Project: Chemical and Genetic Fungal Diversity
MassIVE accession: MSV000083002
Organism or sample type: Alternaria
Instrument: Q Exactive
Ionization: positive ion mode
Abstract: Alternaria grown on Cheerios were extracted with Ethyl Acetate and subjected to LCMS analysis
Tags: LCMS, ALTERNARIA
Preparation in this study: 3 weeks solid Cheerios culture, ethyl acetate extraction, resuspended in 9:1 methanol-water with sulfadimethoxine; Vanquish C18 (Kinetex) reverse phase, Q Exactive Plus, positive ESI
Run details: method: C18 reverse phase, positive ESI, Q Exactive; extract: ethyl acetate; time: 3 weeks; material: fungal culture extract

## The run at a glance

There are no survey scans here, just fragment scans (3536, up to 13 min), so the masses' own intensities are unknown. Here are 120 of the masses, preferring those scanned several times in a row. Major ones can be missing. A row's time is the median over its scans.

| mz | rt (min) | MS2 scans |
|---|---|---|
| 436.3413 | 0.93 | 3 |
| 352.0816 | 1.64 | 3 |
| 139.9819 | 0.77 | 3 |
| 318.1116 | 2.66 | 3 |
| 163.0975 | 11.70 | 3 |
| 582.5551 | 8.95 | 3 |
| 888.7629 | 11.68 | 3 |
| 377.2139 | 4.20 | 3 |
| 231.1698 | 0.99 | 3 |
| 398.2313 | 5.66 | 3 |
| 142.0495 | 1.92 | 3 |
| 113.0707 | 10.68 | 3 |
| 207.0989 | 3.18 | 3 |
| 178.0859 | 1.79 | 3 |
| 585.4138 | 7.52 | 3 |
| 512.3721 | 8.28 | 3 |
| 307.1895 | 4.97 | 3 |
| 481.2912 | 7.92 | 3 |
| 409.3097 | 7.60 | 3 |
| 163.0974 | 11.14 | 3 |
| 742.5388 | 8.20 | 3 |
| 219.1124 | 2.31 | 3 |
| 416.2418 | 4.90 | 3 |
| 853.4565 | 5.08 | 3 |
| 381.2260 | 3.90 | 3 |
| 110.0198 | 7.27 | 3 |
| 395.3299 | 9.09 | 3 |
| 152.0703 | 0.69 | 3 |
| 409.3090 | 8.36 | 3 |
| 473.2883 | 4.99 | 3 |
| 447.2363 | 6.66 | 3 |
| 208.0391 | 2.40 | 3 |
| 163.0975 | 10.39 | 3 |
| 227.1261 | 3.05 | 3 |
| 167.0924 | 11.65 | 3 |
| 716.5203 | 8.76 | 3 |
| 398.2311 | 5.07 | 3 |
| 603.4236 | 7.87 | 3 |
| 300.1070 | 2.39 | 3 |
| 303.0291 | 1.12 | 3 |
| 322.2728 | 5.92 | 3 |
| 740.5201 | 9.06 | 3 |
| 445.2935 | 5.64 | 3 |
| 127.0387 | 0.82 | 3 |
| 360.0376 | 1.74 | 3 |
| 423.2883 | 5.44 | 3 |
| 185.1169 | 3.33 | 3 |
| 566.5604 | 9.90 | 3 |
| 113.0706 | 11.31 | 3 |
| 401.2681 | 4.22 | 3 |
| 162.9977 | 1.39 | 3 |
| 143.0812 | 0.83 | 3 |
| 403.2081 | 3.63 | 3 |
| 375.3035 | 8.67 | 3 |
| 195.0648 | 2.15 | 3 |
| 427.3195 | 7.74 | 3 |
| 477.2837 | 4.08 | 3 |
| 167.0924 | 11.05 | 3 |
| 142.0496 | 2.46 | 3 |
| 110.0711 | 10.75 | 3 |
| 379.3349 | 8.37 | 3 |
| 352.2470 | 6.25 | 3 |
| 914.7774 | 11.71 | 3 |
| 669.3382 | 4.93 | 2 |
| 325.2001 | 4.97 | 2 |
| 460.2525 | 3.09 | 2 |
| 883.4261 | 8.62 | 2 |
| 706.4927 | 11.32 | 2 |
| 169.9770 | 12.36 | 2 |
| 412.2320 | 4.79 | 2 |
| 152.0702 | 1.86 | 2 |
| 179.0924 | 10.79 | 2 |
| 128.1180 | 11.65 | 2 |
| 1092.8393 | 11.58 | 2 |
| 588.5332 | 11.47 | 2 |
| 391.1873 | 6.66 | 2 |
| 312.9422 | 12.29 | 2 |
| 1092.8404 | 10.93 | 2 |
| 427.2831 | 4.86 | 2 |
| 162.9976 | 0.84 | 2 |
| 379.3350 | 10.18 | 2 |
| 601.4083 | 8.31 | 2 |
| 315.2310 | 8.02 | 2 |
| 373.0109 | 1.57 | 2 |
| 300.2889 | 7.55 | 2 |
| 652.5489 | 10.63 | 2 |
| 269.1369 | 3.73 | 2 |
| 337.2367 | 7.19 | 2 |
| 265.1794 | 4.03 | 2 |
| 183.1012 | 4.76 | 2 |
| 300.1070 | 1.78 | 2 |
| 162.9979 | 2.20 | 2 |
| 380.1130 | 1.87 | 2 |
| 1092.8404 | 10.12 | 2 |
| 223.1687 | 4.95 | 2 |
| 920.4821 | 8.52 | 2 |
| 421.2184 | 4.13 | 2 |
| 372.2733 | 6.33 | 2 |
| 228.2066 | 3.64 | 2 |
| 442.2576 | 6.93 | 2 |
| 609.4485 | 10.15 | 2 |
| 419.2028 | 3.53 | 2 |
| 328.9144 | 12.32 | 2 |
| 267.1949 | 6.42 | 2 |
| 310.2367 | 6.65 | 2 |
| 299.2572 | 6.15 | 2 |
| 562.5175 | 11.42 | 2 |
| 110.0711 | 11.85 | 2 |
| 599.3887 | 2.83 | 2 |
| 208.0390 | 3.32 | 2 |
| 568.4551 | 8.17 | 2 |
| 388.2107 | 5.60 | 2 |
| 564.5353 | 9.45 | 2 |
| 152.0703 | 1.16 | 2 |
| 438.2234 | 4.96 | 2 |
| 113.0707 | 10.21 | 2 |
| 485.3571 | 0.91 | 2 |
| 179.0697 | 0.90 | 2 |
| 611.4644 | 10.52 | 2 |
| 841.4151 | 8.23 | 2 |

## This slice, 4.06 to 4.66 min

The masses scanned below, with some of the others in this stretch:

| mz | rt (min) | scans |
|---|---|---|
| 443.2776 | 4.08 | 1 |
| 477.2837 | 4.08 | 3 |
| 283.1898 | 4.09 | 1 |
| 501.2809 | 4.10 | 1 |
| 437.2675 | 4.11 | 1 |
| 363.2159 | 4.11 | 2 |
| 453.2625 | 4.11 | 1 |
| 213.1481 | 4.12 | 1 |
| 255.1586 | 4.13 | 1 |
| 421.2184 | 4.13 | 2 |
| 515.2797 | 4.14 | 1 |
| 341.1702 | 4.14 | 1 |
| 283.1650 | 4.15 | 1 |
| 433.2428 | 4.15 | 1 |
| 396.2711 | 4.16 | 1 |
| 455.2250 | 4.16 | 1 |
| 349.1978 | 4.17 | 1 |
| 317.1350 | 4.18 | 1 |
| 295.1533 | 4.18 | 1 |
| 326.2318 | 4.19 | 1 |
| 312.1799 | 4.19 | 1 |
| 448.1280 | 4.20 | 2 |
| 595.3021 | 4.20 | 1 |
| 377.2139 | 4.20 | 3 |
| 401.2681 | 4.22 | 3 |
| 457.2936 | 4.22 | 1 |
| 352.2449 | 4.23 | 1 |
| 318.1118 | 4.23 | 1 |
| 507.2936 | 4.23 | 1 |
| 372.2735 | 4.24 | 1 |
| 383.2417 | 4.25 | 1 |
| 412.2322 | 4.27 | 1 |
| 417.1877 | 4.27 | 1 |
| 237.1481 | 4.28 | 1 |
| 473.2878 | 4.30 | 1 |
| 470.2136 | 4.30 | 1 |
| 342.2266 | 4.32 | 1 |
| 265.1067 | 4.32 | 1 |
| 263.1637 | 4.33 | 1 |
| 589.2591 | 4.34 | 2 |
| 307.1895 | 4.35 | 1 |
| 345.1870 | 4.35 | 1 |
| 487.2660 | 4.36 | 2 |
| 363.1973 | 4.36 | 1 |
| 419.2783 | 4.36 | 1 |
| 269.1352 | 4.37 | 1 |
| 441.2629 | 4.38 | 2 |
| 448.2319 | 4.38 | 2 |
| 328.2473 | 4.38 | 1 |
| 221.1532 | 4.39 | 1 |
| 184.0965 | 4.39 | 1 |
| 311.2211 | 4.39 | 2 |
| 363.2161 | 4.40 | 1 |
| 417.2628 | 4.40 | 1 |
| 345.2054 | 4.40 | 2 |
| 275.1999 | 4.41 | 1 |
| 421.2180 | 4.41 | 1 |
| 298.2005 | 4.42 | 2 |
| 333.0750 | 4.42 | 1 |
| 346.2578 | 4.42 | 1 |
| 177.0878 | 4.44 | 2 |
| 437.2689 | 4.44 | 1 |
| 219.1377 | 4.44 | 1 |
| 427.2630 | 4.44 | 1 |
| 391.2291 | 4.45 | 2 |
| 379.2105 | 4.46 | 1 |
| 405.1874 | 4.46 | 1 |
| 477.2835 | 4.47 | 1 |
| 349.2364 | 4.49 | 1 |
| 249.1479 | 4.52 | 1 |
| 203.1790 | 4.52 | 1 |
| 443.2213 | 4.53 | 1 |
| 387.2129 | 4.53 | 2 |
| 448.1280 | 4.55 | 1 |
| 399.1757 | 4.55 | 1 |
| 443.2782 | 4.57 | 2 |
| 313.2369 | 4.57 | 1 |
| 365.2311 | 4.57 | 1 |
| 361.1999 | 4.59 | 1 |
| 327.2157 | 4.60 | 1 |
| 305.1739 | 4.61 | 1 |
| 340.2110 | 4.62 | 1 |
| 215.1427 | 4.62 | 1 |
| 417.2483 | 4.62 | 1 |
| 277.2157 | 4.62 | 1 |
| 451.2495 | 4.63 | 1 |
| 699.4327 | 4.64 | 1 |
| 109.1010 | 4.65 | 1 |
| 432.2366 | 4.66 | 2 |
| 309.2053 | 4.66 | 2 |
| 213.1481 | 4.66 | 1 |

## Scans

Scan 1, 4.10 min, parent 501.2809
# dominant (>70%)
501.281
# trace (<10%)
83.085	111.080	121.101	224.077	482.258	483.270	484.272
Best ion formula, uncertain: C27H42NaO7+. Confidence 0.78. Class: Steroids and steroid derivatives.
Peak formulas, by exact mass: 501.281 C27H42NaO7+ (precursor); 483.270 C27H40NaO6+ (loss of H2O); 111.080 C7H11O+; 83.085 C6H11+
Ranked candidates for C27H42O7 [M+Na]+: CC1(C)CCC(C(C)(O)C2CCC3(O)C4=CC(=O)C5(O)CC(O)C(O)CC5(C)C4CCC23C)O1: 0.14; CC(C)(O)CCC(O)C(C)(O)C1CCC2(O)C3=CC(=O)C4CC(O)C(O)CC4(C)C3=CCC12C: 0.06; CC1(C)CCC(C(C)(O)C2CCC3(O)C4=CC(=O)C5CC(O)C(O)CC5(C)C4C(O)CC23C)O1: 0.04; CC(C)(O)CCC(O)C(C)(O)C1CCC2(O)C3=CC(=O)C4=CC(O)C(O)CC4(C)C3CCC12C: 0.04; something else: 0.72

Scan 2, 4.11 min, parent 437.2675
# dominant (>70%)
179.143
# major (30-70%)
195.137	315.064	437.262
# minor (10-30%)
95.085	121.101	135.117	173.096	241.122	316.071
Ion C28H37O4+, likely [M+H]+ of C28H36O4; structure open. Confidence 0.74.
Peak formulas, by exact mass: 241.122 C16H17O2+ (loss of C12H20O2); 195.137 C12H19O2+; 179.143 C12H19O+; 173.096 C12H13O+; 135.117 C10H15+; 95.085 C7H11+

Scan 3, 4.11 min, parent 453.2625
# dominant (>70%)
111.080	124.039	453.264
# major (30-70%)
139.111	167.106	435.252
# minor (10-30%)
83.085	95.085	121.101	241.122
Ion formula C28H37O5+; adduct and structure open. A better scan would help confirm this. Confidence 0.96.
Peak formulas, by exact mass: 453.264 C28H37O5+ (precursor); 435.252 C28H35O4+ (loss of H2O); 241.122 C16H17O2+; 167.106 C10H15O2+; 139.111 C9H15O+; 111.080 C7H11O+; 95.085 C7H11+; 83.085 C6H11+

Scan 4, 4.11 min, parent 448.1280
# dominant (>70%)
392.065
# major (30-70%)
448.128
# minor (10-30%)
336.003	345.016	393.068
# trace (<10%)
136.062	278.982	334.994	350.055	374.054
Reads as metal adduct ion. Confidence 0.50.

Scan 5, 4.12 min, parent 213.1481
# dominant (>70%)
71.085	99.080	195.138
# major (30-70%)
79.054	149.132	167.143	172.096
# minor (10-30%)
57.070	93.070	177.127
Ion C12H21O3+, likely [M+H]+ of C12H20O3; structure open. Confidence 0.78.
Peak formulas, by exact mass: 195.138 C12H19O2+ (loss of H2O); 177.127 C12H17O+ (loss of 2 H2O); 167.143 C11H19O+ (loss of CH2O2); 149.132 C11H17+ (loss of CH2O2 + H2O); 99.080 C6H11O+ (loss of C6H10O2); 93.070 C7H9+ (loss of C5H12O3); 79.054 C6H7+ (loss of C6H14O3); 71.085 C5H11+ (loss of C7H10O3); 57.070 C4H9+ (loss of C8H12O3)

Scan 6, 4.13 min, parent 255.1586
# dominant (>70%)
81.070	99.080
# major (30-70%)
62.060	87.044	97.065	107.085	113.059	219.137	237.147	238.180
Ion formula C14H23O4+; adduct and structure open. Confidence 0.95.
Peak formulas, by exact mass: 237.147 C14H21O3+ (loss of H2O); 219.137 C14H19O2+ (loss of 2 H2O); 113.059 C6H9O2+ (loss of C8H14O2); 107.085 C8H11+ (loss of C6H12O4); 99.080 C6H11O+ (loss of C8H12O3); 97.065 C6H9O+ (loss of C8H14O3); 87.044 C4H7O2+ (loss of C10H16O2); 81.070 C6H9+ (loss of C8H14O4)

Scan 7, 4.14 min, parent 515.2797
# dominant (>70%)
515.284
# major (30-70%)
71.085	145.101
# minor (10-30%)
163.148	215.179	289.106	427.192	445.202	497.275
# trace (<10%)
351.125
Fragments with one fitting formula: 163.148 C12H19+, 145.101 C11H13+, 71.085 C5H11+. Formula candidates: C21H43N2O12+ 0.30. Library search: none.

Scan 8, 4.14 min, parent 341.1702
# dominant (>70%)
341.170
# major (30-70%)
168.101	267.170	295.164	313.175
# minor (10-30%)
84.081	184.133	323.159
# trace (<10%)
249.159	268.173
Ion C16H25N2O6+, likely [M+H]+ of C16H24N2O6; structure open. Confidence 0.87.
Peak formulas, by exact mass: 341.170 C16H25N2O6+ (precursor); 323.159 C16H23N2O5+ (loss of H2O); 313.175 C15H25N2O5+ (loss of CO); 295.164 C15H23N2O4+ (loss of CH2O2); 267.170 C14H23N2O3+ (loss of C2H2O3); 249.159 C14H21N2O2+ (loss of C2H4O4); 184.133 C10H18NO2+ (loss of C6H7NO4); 168.101 C9H14NO2+ (loss of C7H11NO4); 84.081 C5H10N+

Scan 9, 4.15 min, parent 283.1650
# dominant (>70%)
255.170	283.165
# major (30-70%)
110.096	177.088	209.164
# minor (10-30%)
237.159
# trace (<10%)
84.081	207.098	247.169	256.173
Ion C14H23N2O4+, likely [M+H]+ of C14H22N2O4; structure open. Confidence 0.83. Class: Carboxylic acids and derivatives.
Peak formulas, by exact mass: 283.165 C14H23N2O4+ (precursor); 255.170 C13H23N2O3+ (loss of CO); 237.159 C13H21N2O2+ (loss of CH2O2); 209.164 C12H21N2O+ (loss of C2H2O3); 110.096 C7H12N+ (loss of C7H11NO4); 84.081 C5H10N+ (loss of C9H13NO4)

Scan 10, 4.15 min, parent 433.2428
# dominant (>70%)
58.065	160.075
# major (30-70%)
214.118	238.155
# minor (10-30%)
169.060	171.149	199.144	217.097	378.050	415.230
Tentatively CC(C)CC1NC(=O)C(C)N(C)C(=O)CNC(=O)C(C(O)c2ccccc2)N(C)C1=O or a related isomer (C22H32N4O5, [M+H]+). Confidence 0.64. Class: Carboxylic acids and derivatives.
Peak formulas, by exact mass: 238.155 C12H20N3O2+ (loss of C10H13NO3); 217.097 C12H13N2O2+; 214.118 C9H16N3O3+; 199.144 C10H19N2O2+; 171.149 C9H19N2O+; 169.060 C7H9N2O3+; 160.075 C10H10NO+; 58.065 C3H8N+

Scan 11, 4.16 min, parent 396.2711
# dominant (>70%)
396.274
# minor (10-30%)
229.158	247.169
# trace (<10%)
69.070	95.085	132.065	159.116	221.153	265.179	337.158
Best ion formula, uncertain: C22H38NO5+. Confidence 0.70.
Peak formulas, by exact mass: 396.274 C22H38NO5+ (precursor); 265.179 C16H25O3+ (loss of C6H13NO2); 247.169 C16H23O2+ (loss of C6H15NO3); 221.153 C14H21O2+ (loss of C8H17NO3); 159.116 C12H15+; 132.065 C5H10NO3+; 95.085 C7H11+; 69.070 C5H9+

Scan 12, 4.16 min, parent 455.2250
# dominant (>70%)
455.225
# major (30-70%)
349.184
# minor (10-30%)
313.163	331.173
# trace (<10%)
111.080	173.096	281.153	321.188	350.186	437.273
Elutes with scan 10, and together they fit one molecule, C22H32N4O5, as [M+H]+ there and [M+Na]+ here. Going by this scan only: Fragments with one fitting formula: 111.080 C7H11O+. No formula scored well. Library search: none.

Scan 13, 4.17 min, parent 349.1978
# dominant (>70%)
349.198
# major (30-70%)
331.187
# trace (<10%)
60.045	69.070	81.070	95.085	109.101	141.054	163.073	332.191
Ion C18H30NaO5+, likely [M+Na]+ of C18H30O5; structure open. Confidence 0.94.
Peak formulas, by exact mass: 349.198 C18H30NaO5+ (precursor); 331.187 C18H28NaO4+ (loss of H2O)
Ranked candidates for C18H30O5 [M+Na]+: 2,3-dinor-15-F2t-IsoP, CCCCCC(O)C=CC1C(O)CC(O)C1CC=CCC(=O)O: 0.07; 16-D1c-PhytoP, CCC(O)C=CC1C(=O)CC(O)C1CCCCCCCC(=O)O: 0.03; something else: 0.90

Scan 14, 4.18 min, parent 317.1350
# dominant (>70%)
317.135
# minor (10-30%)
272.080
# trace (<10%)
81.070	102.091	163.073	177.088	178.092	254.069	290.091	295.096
Best ion formula, uncertain: C16H22NaO5+. This ion alone may not settle the call.

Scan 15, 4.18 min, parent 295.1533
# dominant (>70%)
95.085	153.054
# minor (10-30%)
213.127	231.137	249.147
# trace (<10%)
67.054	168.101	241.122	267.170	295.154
Ion formula C16H23O5+; adduct and structure open. Confidence 1.00.
Peak formulas, by exact mass: 295.154 C16H23O5+ (precursor); 249.147 C15H21O3+ (loss of CH2O2); 241.122 C16H17O2+ (loss of 3 H2O); 231.137 C15H19O2+ (loss of CH2O2 + H2O); 213.127 C15H17O+; 153.054 C8H9O3+ (loss of C8H14O2); 95.085 C7H11+; 67.054 C5H7+

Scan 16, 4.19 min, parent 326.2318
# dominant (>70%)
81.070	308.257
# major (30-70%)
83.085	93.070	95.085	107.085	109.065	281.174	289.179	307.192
Ion formula C18H32NO4+; adduct and structure open. Confidence 0.98.
Peak formulas, by exact mass: 281.174 C16H25O4+ (loss of C2H7N); 109.065 C7H9O+; 107.085 C8H11+; 95.085 C7H11+; 93.070 C7H9+; 83.085 C6H11+; 81.070 C6H9+

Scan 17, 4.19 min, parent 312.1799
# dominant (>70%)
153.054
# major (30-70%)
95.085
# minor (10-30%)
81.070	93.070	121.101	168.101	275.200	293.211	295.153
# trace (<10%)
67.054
Ion C16H26NO5+, likely [M+NH4]+ of C16H22O5; structure open. Confidence 0.96.
Peak formulas, by exact mass: 295.153 C16H23O5+ (loss of NH3); 168.101 C9H14NO2+ (loss of C7H12O3); 153.054 C8H9O3+ (loss of C8H17NO2); 95.085 C7H11+; 93.070 C7H9+; 81.070 C6H9+; 67.054 C5H7+

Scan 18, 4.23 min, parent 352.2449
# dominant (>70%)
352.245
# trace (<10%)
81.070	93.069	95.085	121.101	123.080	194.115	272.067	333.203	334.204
Ion formula C18H35NNaO4+; adduct and structure open. This ion alone may not settle the call. Confidence 0.96.
Peak formulas, by exact mass: 352.245 C18H35NNaO4+ (precursor); 194.115 C9H17NNaO2+ (loss of C9H18O2); 123.080 C8H11O+; 95.085 C7H11+; 93.069 C7H9+; 81.070 C6H9+

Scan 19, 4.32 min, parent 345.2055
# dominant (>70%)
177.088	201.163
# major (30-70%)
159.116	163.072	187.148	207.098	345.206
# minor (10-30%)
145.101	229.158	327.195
Ion formula C21H29O4+; adduct and structure open. Confidence 0.97.
Peak formulas, by exact mass: 345.206 C21H29O4+ (precursor); 327.195 C21H27O3+ (loss of H2O); 229.158 C16H21O+ (loss of C5H8O3); 201.163 C15H21+ (loss of C6H8O4); 187.148 C14H19+ (loss of C7H10O4); 159.116 C12H15+ (loss of C9H14O4); 145.101 C11H13+

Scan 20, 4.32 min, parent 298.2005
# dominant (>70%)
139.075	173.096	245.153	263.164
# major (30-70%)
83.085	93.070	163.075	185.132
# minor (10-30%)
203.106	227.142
Ion C16H28NO4+, likely [M+NH4]+ of C16H24O4; structure open. Confidence 0.98.
Peak formulas, by exact mass: 263.164 C16H23O3+ (loss of H2O + NH3); 245.153 C16H21O2+ (loss of 2 H2O + NH3); 227.142 C16H19O+; 203.106 C13H15O2+; 185.132 C14H17+; 163.075 C10H11O2+; 139.075 C8H11O2+ (loss of C8H17NO2); 93.070 C7H9+; 83.085 C6H11+

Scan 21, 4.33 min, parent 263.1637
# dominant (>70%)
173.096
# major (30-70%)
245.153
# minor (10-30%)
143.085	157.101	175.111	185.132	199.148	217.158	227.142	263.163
Ion formula C16H23O3+; adduct and structure open. Confidence 1.00.
Peak formulas, by exact mass: 263.163 C16H23O3+ (precursor); 245.153 C16H21O2+ (loss of H2O); 227.142 C16H19O+ (loss of 2 H2O); 217.158 C15H21O+ (loss of CH2O2); 199.148 C15H19+ (loss of CH2O2 + H2O); 185.132 C14H17+ (loss of C2H6O3); 175.111 C12H15O+ (loss of C4H8O2); 173.096 C12H13O+ (loss of C4H10O2); 157.101 C12H13+ (loss of C4H10O3); 143.085 C11H11+ (loss of C5H12O3)

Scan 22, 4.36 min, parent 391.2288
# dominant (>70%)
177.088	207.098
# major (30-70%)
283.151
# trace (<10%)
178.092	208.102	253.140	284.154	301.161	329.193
C15H30N6O6, seen as [M+H]+. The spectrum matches Hexa(methoxymethyl)melamine, O(C)CN(COC)c1nc(N(COC)COC)nc(N(COC)COC)n1 (MSI level 2). (Organic nitrogen compounds / Organonitrogen compounds).
Peak formulas, by exact mass: 329.193 C13H25N6O4+ (loss of C2H6O2); 301.161 C11H21N6O4+ (loss of C4H10O2); 207.098 C8H11N6O+; 177.088 C7H9N6+

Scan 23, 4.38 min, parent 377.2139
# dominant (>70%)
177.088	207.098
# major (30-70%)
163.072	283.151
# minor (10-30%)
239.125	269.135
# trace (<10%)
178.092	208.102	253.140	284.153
C14H28N6O6, [M+H]+, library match (level 2). SMILES COCN(CO)c1nc(N(COC)COC)nc(N(COC)COC)n1.
Peak formulas, by exact mass: 283.151 C11H19N6O3+; 207.098 C8H11N6O+; 177.088 C7H9N6+; 163.072 C6H7N6+

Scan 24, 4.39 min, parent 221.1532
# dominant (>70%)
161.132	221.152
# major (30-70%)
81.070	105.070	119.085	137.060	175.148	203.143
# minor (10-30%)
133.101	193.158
Ion formula C14H21O2+; adduct and structure open. Confidence 1.00.
Peak formulas, by exact mass: 221.152 C14H21O2+ (precursor); 203.143 C14H19O+ (loss of H2O); 193.158 C13H21O+ (loss of CO); 175.148 C13H19+ (loss of CH2O2); 161.132 C12H17+ (loss of C2H4O2); 137.060 C8H9O2+ (loss of C6H12); 119.085 C9H11+ (loss of C5H10O2); 105.070 C8H9+ (loss of C6H12O2); 81.070 C6H9+ (loss of C8H12O2)

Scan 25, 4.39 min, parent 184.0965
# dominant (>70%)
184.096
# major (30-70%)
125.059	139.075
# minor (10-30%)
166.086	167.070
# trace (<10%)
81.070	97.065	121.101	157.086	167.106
Ion C9H14NO3+, likely [M+H]+ of C9H13NO3; structure open. Confidence 0.91.
Peak formulas, by exact mass: 184.096 C9H14NO3+ (precursor); 167.070 C9H11O3+ (loss of NH3); 166.086 C9H12NO2+ (loss of H2O); 157.086 C8H13O3+ (loss of HCN); 139.075 C8H11O2+ (loss of CH3NO); 125.059 C7H9O2+ (loss of C2H5NO); 97.065 C6H9O+ (loss of C3H5NO2); 81.070 C6H9+ (loss of C3H5NO3)
Ranked candidates for C9H13NO3 [M+H]+: 3-Aipta, CC(=O)C1=C(O)C(C(C)C)NC1=O: 0.15; something else: 0.85

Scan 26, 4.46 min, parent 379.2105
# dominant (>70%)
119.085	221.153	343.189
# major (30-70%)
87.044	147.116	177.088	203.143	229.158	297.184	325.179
Ion formula C21H31O6+; adduct and structure open. Confidence 1.00.
Peak formulas, by exact mass: 343.189 C21H27O4+ (loss of 2 H2O); 325.179 C21H25O3+ (loss of 3 H2O); 297.184 C20H25O2+; 229.158 C16H21O+ (loss of C5H10O5); 221.153 C14H21O2+ (loss of C7H10O4); 203.143 C14H19O+ (loss of C7H12O5); 147.116 C11H15+; 119.085 C9H11+; 87.044 C4H7O2+
Ranked candidates for C21H30O6 [M+H]+: Tricycloalterfurene F, CC(=CC1CC2(C)OC3=C(CC2O1)C(=O)C(O)CC3)CCCC(C)C(=O)O: 0.07; Tricycloalterfurene E, CC(=CC1CC2(C)OC3=C(CC2O1)C(=O)CCC3O)CCCC(C)C(=O)O: 0.03; something else: 0.90

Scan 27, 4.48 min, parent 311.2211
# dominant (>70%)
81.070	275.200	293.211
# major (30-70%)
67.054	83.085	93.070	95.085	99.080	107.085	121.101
Ion formula C18H31O4+; adduct and structure open. Confidence 1.00.
Peak formulas, by exact mass: 275.200 C18H27O2+ (loss of 2 H2O); 107.085 C8H11+; 99.080 C6H11O+; 95.085 C7H11+; 93.070 C7H9+; 83.085 C6H11+; 81.070 C6H9+; 67.054 C5H7+

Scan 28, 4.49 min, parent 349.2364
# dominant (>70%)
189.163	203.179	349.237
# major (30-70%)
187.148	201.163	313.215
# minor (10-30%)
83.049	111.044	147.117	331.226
Ion formula C21H33O4+; adduct and structure open. Confidence 1.00. Class: Prenol lipids.
Peak formulas, by exact mass: 349.237 C21H33O4+ (precursor); 331.226 C21H31O3+ (loss of H2O); 313.215 C21H29O2+ (loss of 2 H2O); 203.179 C15H23+ (loss of C6H10O4); 201.163 C15H21+ (loss of C6H12O4); 189.163 C14H21+ (loss of C7H12O4); 187.148 C14H19+ (loss of C7H14O4); 147.117 C11H15+; 111.044 C6H7O2+; 83.049 C5H7O+

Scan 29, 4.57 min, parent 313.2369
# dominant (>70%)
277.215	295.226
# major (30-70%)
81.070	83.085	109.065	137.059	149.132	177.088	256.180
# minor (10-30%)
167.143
Ion formula C18H33O4+; adduct and structure open. Confidence 1.00.
Peak formulas, by exact mass: 295.226 C18H31O3+ (loss of H2O); 277.215 C18H29O2+ (loss of 2 H2O); 167.143 C11H19O+ (loss of C7H14O3); 149.132 C11H17+ (loss of C7H16O4); 137.059 C8H9O2+; 109.065 C7H9O+; 83.085 C6H11+; 81.070 C6H9+

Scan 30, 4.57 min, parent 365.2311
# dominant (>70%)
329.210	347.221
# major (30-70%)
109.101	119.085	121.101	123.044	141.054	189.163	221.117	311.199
Ion formula C21H33O5+; adduct and structure open. Confidence 1.00.
Peak formulas, by exact mass: 347.221 C21H31O4+ (loss of H2O); 329.210 C21H29O3+ (loss of 2 H2O); 311.199 C21H27O2+ (loss of 3 H2O); 221.117 C13H17O3+ (loss of C8H16O2); 189.163 C14H21+ (loss of C7H12O5); 141.054 C7H9O3+; 123.044 C7H7O2+; 119.085 C9H11+; 109.101 C8H13+

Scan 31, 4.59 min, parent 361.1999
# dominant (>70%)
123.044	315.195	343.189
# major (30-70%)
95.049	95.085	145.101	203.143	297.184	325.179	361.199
Ion formula C21H29O5+; adduct and structure open. Confidence 1.00. Class: Prenol lipids.
Peak formulas, by exact mass: 361.199 C21H29O5+ (precursor); 343.189 C21H27O4+ (loss of H2O); 325.179 C21H25O3+ (loss of 2 H2O); 315.195 C20H27O3+ (loss of CH2O2); 297.184 C20H25O2+ (loss of CH2O2 + H2O); 203.143 C14H19O+ (loss of C7H10O4); 145.101 C11H13+; 123.044 C7H7O2+; 95.085 C7H11+; 95.049 C6H7O+

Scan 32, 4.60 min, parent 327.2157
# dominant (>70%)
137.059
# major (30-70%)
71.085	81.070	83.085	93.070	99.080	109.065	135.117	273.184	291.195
Ion C18H31O5+, likely [M+H]+ of C18H30O5; structure open. Confidence 0.75.
Peak formulas, by exact mass: 291.195 C18H27O3+ (loss of 2 H2O); 273.184 C18H25O2+ (loss of 3 H2O); 137.059 C8H9O2+ (loss of C10H22O3); 135.117 C10H15+ (loss of C8H16O5); 109.065 C7H9O+; 99.080 C6H11O+; 93.070 C7H9+; 83.085 C6H11+; 81.070 C6H9+; 71.085 C5H11+

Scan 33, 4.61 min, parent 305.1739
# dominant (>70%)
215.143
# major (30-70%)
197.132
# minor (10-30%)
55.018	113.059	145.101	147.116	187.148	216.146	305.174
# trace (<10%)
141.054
Ion formula C18H25O4+; adduct and structure open. Confidence 0.98.
Peak formulas, by exact mass: 305.174 C18H25O4+ (precursor); 215.143 C15H19O+ (loss of C3H6O3); 197.132 C15H17+ (loss of C3H8O4); 187.148 C14H19+ (loss of C4H6O4); 147.116 C11H15+ (loss of C7H10O4); 145.101 C11H13+ (loss of C7H12O4); 141.054 C7H9O3+ (loss of C11H16O); 113.059 C6H9O2+ (loss of C12H16O2); 55.018 C3H3O+

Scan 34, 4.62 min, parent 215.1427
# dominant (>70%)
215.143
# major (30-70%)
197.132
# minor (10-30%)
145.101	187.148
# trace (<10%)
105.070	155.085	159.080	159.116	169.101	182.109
Ion formula C15H19O+; adduct and structure open. Confidence 1.00. Class: Prenol lipids.
Peak formulas, by exact mass: 215.143 C15H19O+ (precursor); 197.132 C15H17+ (loss of H2O); 187.148 C14H19+ (loss of CO); 182.109 C14H14+•; 169.101 C13H13+ (loss of C2H6O); 159.116 C12H15+ (loss of C3H4O); 159.080 C11H11O+ (loss of C4H8); 155.085 C12H11+ (loss of C3H8O); 145.101 C11H13+ (loss of C4H6O); 105.070 C8H9+ (loss of C7H10O)

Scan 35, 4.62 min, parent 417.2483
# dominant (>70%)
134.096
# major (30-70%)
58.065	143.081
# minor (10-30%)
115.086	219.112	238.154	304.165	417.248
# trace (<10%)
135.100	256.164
Ion C22H33N4O4+, likely [M+H]+ of C22H32N4O4; structure open. Confidence 1.00. Class: Carboxylic acids and derivatives.
Peak formulas, by exact mass: 417.248 C22H33N4O4+ (precursor); 304.165 C16H22N3O3+ (loss of C6H11NO); 256.164 C12H22N3O3+ (loss of C10H11NO); 238.154 C12H20N3O2+ (loss of C10H13NO2); 219.112 C12H15N2O2+ (loss of C10H18N2O2); 143.081 C6H11N2O2+; 134.096 C9H12N+; 115.086 C5H11N2O+; 58.065 C3H8N+
Ranked candidates for C22H32N4O4 [M+H]+: CC(C)CC1N=C(O)C(C)N(C)C(=O)CN=C(O)C(Cc2ccccc2)N(C)C1=O: 0.14; CC(C)CC1NC(=O)C(Cc2ccccc2)N(C)C(=O)CNC(=O)C(C)N(C)C1=O (in silico): 0.03; something else: 0.83

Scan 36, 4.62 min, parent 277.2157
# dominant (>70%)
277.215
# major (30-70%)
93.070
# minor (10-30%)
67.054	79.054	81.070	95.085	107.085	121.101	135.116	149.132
Ion formula C18H29O2+; adduct and structure open. Confidence 1.00.
Peak formulas, by exact mass: 277.215 C18H29O2+ (precursor); 149.132 C11H17+ (loss of C7H12O2); 135.116 C10H15+ (loss of C8H14O2); 107.085 C8H11+ (loss of C10H18O2); 95.085 C7H11+ (loss of C11H18O2); 93.070 C7H9+ (loss of C11H20O2); 81.070 C6H9+ (loss of C12H20O2); 79.054 C6H7+ (loss of C12H22O2); 67.054 C5H7+

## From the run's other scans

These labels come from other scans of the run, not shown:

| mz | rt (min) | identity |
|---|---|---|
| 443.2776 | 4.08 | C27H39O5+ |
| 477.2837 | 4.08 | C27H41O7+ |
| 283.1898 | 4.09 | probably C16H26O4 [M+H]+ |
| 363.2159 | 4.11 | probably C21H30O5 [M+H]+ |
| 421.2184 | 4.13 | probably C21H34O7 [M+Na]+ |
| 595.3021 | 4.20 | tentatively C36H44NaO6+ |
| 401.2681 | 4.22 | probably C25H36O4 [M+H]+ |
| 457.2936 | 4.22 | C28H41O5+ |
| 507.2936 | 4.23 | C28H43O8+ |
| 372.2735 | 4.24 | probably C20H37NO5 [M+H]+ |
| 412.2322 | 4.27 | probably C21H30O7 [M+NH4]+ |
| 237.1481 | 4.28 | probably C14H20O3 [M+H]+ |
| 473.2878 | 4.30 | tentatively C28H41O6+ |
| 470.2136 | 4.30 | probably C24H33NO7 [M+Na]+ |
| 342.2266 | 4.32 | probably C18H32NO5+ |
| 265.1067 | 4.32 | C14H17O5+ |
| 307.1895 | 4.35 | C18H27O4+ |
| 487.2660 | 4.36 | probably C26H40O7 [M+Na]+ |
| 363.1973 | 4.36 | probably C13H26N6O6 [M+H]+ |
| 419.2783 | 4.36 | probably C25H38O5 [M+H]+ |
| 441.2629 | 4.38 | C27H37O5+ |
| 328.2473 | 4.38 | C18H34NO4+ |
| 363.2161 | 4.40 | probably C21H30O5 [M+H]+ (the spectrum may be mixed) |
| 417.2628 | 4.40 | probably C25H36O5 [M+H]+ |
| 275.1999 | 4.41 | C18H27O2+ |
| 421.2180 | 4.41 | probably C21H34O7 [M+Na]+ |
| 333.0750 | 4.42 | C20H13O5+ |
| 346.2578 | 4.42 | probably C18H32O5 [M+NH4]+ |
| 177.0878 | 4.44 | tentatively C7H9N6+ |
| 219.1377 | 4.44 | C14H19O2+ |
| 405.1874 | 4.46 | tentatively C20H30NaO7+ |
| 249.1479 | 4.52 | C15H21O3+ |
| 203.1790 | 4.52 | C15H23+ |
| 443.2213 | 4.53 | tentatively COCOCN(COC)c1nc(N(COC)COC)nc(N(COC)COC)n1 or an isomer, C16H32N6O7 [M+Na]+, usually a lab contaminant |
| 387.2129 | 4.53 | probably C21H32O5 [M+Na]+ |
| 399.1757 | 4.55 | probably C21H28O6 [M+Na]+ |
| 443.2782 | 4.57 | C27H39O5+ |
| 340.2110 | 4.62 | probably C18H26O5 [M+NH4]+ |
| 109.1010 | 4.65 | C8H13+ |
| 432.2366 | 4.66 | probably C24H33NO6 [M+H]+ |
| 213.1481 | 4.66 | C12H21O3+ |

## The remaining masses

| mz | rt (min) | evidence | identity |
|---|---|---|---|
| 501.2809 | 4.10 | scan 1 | tentatively C27H42NaO7+ |
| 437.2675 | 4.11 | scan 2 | probably C28H36O4 [M+H]+ |
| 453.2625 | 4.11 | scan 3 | probably C28H37O5+ |
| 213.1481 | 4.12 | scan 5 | probably C12H20O3 [M+H]+ |
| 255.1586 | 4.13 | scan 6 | C14H23O4+ |
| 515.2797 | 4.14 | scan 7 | unknown |
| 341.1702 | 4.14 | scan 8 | probably C16H24N2O6 [M+H]+ |
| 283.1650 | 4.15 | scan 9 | probably C14H22N2O4 [M+H]+ |
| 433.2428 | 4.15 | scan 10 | tentatively CC(C)CC1NC(=O)C(C)N(C)C(=O)CNC(=O)C(C(O)c2ccccc2)N(C)C1=O or an isomer, C22H32N4O5 [M+H]+ |
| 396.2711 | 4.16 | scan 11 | tentatively C22H38NO5+ |
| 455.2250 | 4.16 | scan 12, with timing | probably [M+Na]+ of the molecule that gives 433.2428 (C22H32N4O5) |
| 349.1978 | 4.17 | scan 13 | probably C18H30O5 [M+Na]+ |
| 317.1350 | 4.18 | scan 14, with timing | probably [M+Na]+ of the molecule that gives 312.1799 (C16H22O5) |
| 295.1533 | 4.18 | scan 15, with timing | probably [M+H]+ of the molecule that gives 312.1799 (C16H22O5) |
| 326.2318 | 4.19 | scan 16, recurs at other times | C18H32NO4+ (perhaps background, or a peak's tail) |
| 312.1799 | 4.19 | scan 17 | probably C16H22O5 [M+NH4]+ |
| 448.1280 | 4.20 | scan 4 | probably a metal adduct ion |
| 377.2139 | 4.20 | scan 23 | putatively COCN(CO)c1nc(N(COC)COC)nc(N(COC)COC)n1, C14H28N6O6 [M+H]+, usually a lab contaminant |
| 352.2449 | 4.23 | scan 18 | probably C18H35NNaO4+ |
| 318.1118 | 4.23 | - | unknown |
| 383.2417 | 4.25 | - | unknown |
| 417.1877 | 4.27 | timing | probably [M+Na]+ of the molecule that gives 412.2322 (C21H30O7) |
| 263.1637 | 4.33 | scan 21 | C16H23O3+ |
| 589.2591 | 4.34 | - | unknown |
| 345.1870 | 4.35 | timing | probably [M+H-H2O]+ of the molecule that gives 363.1973 (C13H26N6O6) |
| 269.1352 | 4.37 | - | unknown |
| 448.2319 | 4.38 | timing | probably [M+H]+ of the molecule that gives 470.2136 (C24H33NO7) |
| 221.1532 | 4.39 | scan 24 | C14H21O2+ |
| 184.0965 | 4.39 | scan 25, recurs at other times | probably C9H13NO3 [M+H]+ (perhaps background, or a peak's tail) |
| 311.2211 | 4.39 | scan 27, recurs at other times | C18H31O4+ (perhaps background, or a peak's tail) |
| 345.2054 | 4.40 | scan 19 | C21H29O4+ |
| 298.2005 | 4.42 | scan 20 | probably C16H24O4 [M+NH4]+ |
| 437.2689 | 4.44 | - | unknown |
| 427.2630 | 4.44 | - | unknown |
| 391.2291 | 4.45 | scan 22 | putatively Hexa(methoxymethyl)melamine, C15H30N6O6 [M+H]+, usually a lab contaminant |
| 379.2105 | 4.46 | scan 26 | C21H31O6+ |
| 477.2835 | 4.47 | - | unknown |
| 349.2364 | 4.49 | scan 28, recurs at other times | C21H33O4+ (perhaps background, or a peak's tail) |
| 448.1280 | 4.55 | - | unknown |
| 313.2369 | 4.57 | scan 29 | C18H33O4+ |
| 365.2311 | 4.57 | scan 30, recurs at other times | C21H33O5+ (perhaps background, or a peak's tail) |
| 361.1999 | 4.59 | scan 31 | C21H29O5+ |
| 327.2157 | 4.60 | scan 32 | probably C18H30O5 [M+H]+ |
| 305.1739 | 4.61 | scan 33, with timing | probably [M+H-H2O]+ of the molecule that gives 340.2110 (C18H26O5) |
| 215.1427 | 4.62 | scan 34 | C15H19O+ |
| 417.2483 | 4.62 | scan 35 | probably C22H32N4O4 [M+H]+ |
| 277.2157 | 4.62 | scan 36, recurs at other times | C18H29O2+ (perhaps background, or a peak's tail) |
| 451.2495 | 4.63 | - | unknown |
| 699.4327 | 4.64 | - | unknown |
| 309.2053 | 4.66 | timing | probably [M+H-H2O]+ of the molecule that gives 327.2157 (C18H30O5) |

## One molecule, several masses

- At 4.15 min, 2 masses probably come from one molecule, tentatively CC(C)CC1NC(=O)C(C)N(C)C(=O)CNC(=O)C(C(O)c2ccccc2)N(C)C1=O or an isomer (C22H32N4O5): 433.2428 [M+H]+ and 455.2250 [M+Na]+.
- At 4.19 min, 3 masses probably come from one molecule, C16H22O5: 312.1799 [M+NH4]+, 295.1533 [M+H]+ and 317.1350 [M+Na]+.
- At 4.27 min, 2 masses probably come from one molecule, C21H30O7: 412.2322 [M+NH4]+ and 417.1877 [M+Na]+.
- At 4.30 min, 2 masses probably come from one molecule, C24H33NO7: 470.2136 [M+Na]+ and 448.2319 [M+H]+.
- At 4.36 min, 2 masses probably come from one molecule, C13H26N6O6: 363.1973 [M+H]+ and 345.1870 [M+H-H2O]+.
- At 4.60 min, 2 masses probably come from one molecule, C18H30O5: 327.2157 [M+H]+ and 309.2053 [M+H-H2O]+.
- At 4.62 min, 2 masses probably come from one molecule, C18H26O5: 340.2110 [M+NH4]+ and 305.1739 [M+H-H2O]+.